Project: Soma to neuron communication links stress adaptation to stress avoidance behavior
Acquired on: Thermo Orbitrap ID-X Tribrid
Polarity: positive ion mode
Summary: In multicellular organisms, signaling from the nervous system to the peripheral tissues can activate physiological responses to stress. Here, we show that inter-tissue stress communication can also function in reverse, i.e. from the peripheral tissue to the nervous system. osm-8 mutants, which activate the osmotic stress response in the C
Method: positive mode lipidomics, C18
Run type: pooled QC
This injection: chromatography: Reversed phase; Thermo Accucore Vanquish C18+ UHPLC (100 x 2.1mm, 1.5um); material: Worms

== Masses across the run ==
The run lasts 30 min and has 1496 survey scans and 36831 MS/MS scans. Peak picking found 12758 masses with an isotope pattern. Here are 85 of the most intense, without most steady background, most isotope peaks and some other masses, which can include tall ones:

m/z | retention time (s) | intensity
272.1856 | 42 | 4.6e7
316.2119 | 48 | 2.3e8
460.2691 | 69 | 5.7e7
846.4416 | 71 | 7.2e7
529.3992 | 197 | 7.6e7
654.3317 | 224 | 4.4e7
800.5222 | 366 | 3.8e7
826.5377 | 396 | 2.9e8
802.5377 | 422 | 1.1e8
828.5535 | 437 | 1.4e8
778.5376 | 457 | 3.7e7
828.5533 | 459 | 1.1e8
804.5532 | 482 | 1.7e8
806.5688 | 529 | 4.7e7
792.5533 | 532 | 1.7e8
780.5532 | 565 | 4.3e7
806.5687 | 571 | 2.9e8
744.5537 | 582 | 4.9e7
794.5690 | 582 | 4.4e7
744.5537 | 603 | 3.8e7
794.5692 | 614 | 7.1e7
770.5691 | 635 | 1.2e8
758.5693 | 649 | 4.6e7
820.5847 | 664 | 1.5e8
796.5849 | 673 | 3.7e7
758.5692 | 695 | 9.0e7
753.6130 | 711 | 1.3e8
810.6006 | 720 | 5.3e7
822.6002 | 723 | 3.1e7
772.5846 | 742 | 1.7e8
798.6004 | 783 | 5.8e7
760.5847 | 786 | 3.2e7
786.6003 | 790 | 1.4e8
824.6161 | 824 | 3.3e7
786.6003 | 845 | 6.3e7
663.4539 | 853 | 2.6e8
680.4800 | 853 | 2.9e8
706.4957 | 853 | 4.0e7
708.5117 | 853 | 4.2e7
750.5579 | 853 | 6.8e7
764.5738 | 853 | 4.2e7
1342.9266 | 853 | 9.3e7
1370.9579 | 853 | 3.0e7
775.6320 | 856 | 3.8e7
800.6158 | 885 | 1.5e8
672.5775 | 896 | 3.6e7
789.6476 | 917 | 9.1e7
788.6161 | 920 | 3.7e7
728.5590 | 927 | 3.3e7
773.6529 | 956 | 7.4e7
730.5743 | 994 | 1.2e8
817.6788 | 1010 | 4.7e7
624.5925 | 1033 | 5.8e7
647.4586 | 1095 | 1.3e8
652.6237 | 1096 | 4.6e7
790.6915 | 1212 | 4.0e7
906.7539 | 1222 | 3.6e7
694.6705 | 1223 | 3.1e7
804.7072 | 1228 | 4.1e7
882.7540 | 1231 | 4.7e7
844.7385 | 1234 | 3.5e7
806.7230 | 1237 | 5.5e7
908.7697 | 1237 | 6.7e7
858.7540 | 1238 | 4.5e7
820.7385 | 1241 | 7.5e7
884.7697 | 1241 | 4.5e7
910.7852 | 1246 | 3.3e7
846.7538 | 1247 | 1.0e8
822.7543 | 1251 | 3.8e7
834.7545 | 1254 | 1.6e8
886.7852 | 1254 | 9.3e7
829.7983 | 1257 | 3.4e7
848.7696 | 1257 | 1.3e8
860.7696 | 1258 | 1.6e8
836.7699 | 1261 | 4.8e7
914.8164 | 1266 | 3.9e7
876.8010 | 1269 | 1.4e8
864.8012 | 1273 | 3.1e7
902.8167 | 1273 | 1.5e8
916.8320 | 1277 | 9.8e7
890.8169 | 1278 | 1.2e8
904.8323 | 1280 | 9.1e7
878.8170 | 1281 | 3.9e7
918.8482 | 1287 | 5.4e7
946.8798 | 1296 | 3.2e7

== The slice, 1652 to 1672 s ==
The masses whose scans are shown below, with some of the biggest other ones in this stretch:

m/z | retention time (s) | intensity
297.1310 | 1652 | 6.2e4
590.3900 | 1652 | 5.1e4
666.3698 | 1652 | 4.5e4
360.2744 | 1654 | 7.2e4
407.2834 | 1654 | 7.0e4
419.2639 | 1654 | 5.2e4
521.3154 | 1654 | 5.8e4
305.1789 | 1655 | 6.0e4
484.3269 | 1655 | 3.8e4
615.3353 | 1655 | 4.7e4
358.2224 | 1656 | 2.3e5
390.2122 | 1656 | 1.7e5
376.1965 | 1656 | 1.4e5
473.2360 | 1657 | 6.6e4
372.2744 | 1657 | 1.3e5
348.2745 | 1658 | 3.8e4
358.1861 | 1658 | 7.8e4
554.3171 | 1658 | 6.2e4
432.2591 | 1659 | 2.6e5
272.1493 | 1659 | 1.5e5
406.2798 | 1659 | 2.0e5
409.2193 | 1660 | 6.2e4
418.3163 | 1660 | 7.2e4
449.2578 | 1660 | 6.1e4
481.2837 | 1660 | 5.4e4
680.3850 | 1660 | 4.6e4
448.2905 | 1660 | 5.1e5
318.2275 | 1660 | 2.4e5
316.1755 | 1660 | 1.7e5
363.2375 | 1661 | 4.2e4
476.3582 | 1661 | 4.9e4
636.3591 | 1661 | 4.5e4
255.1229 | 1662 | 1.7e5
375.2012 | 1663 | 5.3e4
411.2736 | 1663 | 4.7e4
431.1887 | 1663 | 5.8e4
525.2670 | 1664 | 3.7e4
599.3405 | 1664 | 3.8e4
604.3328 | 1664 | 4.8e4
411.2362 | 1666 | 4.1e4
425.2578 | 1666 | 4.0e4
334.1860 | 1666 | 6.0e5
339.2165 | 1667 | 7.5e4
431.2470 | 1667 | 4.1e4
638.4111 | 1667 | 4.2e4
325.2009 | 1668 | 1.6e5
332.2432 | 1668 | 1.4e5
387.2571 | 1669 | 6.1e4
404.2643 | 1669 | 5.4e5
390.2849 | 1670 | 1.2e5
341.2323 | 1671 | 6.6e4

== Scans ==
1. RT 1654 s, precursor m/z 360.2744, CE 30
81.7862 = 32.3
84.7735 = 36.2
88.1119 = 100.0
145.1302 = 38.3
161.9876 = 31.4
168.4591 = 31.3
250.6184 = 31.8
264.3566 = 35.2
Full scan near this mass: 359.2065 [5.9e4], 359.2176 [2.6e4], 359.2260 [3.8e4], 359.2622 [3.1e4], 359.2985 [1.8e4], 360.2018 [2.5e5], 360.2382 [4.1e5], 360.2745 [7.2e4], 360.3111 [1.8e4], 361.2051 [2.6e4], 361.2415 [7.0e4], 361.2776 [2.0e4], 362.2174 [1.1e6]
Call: Best ion formula, uncertain: C19H38NO5+. Much of the strong signal is not assigned to this ion. The spectrum may be mixed.

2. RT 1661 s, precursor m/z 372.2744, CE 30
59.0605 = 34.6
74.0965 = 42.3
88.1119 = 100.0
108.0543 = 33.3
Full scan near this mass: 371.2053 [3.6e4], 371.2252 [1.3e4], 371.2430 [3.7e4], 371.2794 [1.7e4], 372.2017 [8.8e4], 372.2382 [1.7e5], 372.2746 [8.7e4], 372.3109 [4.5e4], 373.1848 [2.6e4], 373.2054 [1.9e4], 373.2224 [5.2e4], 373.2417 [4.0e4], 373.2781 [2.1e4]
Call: Ion formula C20H38NO5+; adduct and structure open. This scan alone may not settle the call. Confidence 0.94. The spectrum may be mixed.

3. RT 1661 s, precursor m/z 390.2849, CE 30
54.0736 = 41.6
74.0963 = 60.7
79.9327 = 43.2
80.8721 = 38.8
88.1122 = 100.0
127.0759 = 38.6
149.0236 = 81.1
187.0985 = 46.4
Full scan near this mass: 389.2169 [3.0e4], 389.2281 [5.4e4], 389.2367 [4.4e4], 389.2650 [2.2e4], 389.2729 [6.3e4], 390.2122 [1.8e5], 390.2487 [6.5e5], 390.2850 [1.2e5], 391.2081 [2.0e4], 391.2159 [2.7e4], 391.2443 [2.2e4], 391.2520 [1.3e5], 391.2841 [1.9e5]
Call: Best ion formula, uncertain: C20H40NO6+. This scan alone may not settle the call. Confidence 0.88. The spectrum may be mixed.
Peak formulas, by exact mass:
74.0963: C4H12N+
88.1122: C5H14N+
127.0759: C7H11O2+
149.0236: C8H5O3+
187.0985: C12H13NO+•

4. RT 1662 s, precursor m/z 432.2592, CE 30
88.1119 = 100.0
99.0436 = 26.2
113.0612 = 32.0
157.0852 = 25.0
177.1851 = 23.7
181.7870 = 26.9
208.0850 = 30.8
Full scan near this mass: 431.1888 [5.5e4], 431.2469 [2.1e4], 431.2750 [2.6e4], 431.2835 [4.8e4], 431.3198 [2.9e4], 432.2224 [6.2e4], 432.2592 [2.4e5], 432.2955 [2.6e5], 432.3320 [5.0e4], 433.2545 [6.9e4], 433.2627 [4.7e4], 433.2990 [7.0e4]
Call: Best ion formula, uncertain: C21H38NO8+. This scan alone may not settle the call. Confidence 0.79. The spectrum may be mixed.
Peak formulas, by exact mass:
88.1119: C5H14N+
99.0436: C5H7O2+
157.0852: C8H13O3+

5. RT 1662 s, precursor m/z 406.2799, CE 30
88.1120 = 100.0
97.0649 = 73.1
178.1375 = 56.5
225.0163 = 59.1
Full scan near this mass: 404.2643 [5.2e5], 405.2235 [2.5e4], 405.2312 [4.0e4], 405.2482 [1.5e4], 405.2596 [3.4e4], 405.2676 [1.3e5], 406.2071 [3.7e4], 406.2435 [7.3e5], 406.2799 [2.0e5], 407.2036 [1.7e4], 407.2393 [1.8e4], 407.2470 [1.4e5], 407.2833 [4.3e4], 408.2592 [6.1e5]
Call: Best ion formula, uncertain: C20H40NO7+. Confidence 0.81. The spectrum may be mixed.
Peak formulas, by exact mass:
88.1120: C5H14N+
97.0649: C6H9O+

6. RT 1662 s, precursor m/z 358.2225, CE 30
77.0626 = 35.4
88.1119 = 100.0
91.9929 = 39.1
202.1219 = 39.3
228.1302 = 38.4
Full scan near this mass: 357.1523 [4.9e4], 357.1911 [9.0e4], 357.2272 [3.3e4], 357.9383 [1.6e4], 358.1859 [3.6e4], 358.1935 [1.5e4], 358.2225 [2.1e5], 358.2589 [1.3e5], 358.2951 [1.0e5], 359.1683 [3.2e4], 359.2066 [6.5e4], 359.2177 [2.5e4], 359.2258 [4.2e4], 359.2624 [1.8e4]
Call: Best ion formula, uncertain: C18H32NO6+. This scan alone may not settle the call. The spectrum may be mixed.

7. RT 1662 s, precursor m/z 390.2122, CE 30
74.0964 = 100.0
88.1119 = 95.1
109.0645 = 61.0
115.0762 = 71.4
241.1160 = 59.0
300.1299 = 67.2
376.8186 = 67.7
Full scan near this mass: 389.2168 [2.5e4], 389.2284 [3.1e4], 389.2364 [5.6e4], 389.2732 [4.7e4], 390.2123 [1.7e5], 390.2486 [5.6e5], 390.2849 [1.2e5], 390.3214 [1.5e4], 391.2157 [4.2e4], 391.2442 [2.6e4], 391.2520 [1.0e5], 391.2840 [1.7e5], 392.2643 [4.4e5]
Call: Best ion formula, uncertain: C18H32NO8+. This scan alone may not settle the call. Confidence 0.80. The spectrum may be mixed.
Peak formulas, by exact mass:
109.0645: C7H9O+
115.0762: C6H11O2+

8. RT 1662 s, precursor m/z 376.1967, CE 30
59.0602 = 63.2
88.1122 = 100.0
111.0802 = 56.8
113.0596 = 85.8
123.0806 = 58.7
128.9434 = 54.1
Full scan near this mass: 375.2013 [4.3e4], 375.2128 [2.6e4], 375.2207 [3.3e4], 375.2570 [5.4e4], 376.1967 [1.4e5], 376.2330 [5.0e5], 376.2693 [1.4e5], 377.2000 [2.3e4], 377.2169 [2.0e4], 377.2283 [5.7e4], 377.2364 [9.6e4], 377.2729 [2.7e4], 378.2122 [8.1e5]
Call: Best ion formula, uncertain: C17H30NO8+. This scan alone may not settle the call. Confidence 0.84. The spectrum may be mixed.
Peak formulas, by exact mass:
111.0802: C7H11O+
113.0596: C6H9O2+
123.0806: C8H11O+

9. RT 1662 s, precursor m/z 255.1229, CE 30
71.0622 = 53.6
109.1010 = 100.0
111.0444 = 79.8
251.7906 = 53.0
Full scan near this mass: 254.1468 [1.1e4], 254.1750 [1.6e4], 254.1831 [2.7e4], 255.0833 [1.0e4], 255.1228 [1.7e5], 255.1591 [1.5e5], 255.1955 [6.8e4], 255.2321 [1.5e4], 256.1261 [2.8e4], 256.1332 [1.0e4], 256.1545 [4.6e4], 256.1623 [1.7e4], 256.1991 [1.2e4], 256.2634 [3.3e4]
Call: Best ion formula, uncertain: C13H19O5+. This scan alone may not settle the call. Confidence 0.83. The spectrum may be mixed.
Peak formulas, by exact mass:
109.1010: C8H13+
111.0444: C6H7O2+

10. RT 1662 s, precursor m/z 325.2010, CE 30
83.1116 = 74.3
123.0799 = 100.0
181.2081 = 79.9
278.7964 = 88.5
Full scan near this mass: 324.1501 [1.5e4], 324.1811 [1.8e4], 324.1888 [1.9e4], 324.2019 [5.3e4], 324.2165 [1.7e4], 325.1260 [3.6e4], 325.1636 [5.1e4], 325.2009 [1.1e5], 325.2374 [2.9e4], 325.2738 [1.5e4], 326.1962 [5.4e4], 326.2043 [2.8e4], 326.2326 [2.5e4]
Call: Ion formula C18H29O5+; adduct and structure open. This scan alone may not settle the call. Much of the strong signal is not assigned to this ion. The spectrum may be mixed.

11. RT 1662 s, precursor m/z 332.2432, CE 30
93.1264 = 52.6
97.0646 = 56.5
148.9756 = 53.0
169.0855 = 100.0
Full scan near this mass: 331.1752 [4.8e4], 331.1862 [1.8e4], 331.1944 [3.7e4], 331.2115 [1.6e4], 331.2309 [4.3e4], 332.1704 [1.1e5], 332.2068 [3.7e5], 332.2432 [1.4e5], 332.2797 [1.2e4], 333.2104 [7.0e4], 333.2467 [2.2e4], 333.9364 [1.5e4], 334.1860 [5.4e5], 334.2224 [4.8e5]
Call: Best ion formula, uncertain: C17H34NO5+. This scan alone may not settle the call. Confidence 0.87. The spectrum may be mixed.
Peak formulas, by exact mass:
97.0646: C6H9O+
169.0855: C9H13O3+

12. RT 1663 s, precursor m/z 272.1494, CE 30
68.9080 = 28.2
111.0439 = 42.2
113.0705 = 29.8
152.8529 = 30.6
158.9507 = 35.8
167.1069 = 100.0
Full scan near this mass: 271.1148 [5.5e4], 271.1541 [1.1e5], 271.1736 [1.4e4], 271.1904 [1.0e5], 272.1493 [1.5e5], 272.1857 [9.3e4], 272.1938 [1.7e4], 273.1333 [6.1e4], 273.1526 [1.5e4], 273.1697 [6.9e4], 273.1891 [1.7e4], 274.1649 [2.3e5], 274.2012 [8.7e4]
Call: Ion C13H22NO5+, likely [M+NH4]+ of C13H18O5; structure open. This scan alone may not settle the call. Confidence 0.86.
Peak formulas, by exact mass:
111.0439: C6H7O2+
167.1069: C10H15O2+

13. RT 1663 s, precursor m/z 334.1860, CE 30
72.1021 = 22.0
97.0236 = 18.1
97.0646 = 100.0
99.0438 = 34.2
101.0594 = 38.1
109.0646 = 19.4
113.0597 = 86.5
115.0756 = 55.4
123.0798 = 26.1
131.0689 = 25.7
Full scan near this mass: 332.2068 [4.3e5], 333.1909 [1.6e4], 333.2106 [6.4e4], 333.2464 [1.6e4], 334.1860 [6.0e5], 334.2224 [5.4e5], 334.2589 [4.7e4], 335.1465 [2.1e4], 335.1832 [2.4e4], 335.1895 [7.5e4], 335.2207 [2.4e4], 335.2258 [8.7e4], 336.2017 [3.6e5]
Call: Ion C15H28NO7+, likely [M+NH4]+ of C15H24O7; structure open. Confidence 0.79. The spectrum may be mixed.
Peak formulas, by exact mass:
97.0646: C6H9O+
99.0438: C5H7O2+
101.0594: C5H9O2+
109.0646: C7H9O+
113.0597: C6H9O2+
115.0756: C6H11O2+
123.0798: C8H11O+

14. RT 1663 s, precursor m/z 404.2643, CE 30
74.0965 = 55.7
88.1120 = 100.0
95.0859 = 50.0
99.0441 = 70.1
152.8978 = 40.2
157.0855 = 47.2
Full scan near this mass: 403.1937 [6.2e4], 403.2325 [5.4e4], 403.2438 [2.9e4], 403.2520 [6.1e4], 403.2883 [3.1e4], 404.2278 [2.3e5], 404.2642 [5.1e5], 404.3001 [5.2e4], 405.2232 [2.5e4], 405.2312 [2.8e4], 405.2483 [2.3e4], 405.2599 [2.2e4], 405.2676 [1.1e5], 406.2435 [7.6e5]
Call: Best ion formula, uncertain: C20H38NO7+. Confidence 0.68.
Peak formulas, by exact mass:
74.0965: C4H12N+
88.1120: C5H14N+
95.0859: C7H11+
99.0441: C5H7O2+
157.0855: C8H13O3+

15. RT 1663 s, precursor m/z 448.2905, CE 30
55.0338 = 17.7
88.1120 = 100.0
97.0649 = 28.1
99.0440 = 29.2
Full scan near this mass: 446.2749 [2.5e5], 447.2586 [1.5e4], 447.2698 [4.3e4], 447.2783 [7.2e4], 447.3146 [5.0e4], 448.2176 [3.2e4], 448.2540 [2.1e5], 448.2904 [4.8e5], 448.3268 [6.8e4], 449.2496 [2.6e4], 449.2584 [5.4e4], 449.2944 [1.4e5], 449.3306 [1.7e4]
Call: Ion formula C22H42NO8+; adduct and structure open. This scan alone may not settle the call. Confidence 0.91.
Peak formulas, by exact mass:
97.0649: C6H9O+
99.0440: C5H7O2+

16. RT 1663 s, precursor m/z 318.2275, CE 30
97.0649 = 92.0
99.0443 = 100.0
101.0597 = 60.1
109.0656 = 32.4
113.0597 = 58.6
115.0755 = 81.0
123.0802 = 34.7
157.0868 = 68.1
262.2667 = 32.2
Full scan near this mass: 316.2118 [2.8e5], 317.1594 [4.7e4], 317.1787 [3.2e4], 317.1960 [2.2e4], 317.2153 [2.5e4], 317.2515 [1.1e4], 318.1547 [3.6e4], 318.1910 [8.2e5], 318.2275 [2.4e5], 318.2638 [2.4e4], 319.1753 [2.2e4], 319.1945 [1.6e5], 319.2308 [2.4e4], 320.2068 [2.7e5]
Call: Best ion formula, uncertain: C16H32NO5+. Confidence 0.83. The spectrum may be mixed.
Peak formulas, by exact mass:
97.0649: C6H9O+
99.0443: C5H7O2+
101.0597: C5H9O2+
109.0656: C7H9O+
113.0597: C6H9O2+
115.0755: C6H11O2+
123.0802: C8H11O+

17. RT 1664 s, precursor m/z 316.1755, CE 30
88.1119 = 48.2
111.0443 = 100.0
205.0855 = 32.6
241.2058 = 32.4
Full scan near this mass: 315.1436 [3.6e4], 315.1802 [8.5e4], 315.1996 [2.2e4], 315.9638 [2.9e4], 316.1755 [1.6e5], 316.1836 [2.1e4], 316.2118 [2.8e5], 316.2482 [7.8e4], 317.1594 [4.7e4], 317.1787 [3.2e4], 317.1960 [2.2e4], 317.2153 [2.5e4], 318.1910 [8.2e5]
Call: Best ion formula, uncertain: C15H26NO6+. Confidence 0.71. The spectrum may be mixed.
Peak formulas, by exact mass:
88.1119: C5H14N+
111.0443: C6H7O2+
205.0855: C12H13O3+

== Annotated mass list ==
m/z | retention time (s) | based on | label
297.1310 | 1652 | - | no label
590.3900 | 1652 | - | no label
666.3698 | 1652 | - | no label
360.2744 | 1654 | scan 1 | tentatively C19H38NO5+ (the spectrum may be mixed)
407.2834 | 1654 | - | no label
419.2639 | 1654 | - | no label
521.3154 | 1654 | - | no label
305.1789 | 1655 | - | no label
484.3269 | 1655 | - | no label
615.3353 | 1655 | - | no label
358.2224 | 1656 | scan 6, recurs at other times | tentatively C18H32NO6+ (the spectrum may be mixed) (perhaps background, or a peak's tail)
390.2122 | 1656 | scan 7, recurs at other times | tentatively C18H32NO8+ (the spectrum may be mixed) (perhaps background, or a peak's tail)
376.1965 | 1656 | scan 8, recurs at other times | tentatively C17H30NO8+ (the spectrum may be mixed) (perhaps background, or a peak's tail)
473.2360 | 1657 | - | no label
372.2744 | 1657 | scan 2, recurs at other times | probably C20H38NO5+ (the spectrum may be mixed) (perhaps background, or a peak's tail)
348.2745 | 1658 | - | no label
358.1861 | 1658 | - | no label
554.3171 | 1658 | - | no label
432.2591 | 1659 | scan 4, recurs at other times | tentatively C21H38NO8+ (the spectrum may be mixed) (perhaps background, or a peak's tail)
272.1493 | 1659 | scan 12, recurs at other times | probably C13H18O5 [M+NH4]+ (perhaps background, or a peak's tail)
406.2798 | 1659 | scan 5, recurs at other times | tentatively C20H40NO7+ (the spectrum may be mixed) (perhaps background, or a peak's tail)
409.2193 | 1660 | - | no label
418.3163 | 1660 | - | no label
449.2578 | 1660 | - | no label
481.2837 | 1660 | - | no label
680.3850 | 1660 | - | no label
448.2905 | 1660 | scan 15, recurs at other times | probably C22H42NO8+ (perhaps background, or a peak's tail)
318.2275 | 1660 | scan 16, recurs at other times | tentatively C16H32NO5+ (the spectrum may be mixed) (perhaps background, or a peak's tail)
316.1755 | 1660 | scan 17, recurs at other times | tentatively C15H26NO6+ (the spectrum may be mixed) (perhaps background, or a peak's tail)
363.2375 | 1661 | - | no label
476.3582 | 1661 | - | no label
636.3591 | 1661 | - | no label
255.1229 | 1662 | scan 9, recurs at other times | tentatively C13H19O5+ (the spectrum may be mixed) (perhaps background, or a peak's tail)
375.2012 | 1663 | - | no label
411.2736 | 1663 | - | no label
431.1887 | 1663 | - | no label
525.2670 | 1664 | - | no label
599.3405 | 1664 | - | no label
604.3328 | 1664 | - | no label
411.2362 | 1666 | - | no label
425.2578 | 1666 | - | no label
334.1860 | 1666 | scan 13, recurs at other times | probably C15H24O7 [M+NH4]+ (the spectrum may be mixed) (perhaps background, or a peak's tail)
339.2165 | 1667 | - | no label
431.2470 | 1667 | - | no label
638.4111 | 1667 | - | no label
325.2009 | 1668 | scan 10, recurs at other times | probably C18H29O5+ (the spectrum may be mixed) (perhaps background, or a peak's tail)
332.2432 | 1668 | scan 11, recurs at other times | tentatively C17H34NO5+ (the spectrum may be mixed) (perhaps background, or a peak's tail)
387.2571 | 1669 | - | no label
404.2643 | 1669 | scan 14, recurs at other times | tentatively C20H38NO7+ (perhaps background, or a peak's tail)
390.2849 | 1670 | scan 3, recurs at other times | tentatively C20H40NO6+ (the spectrum may be mixed) (perhaps background, or a peak's tail)
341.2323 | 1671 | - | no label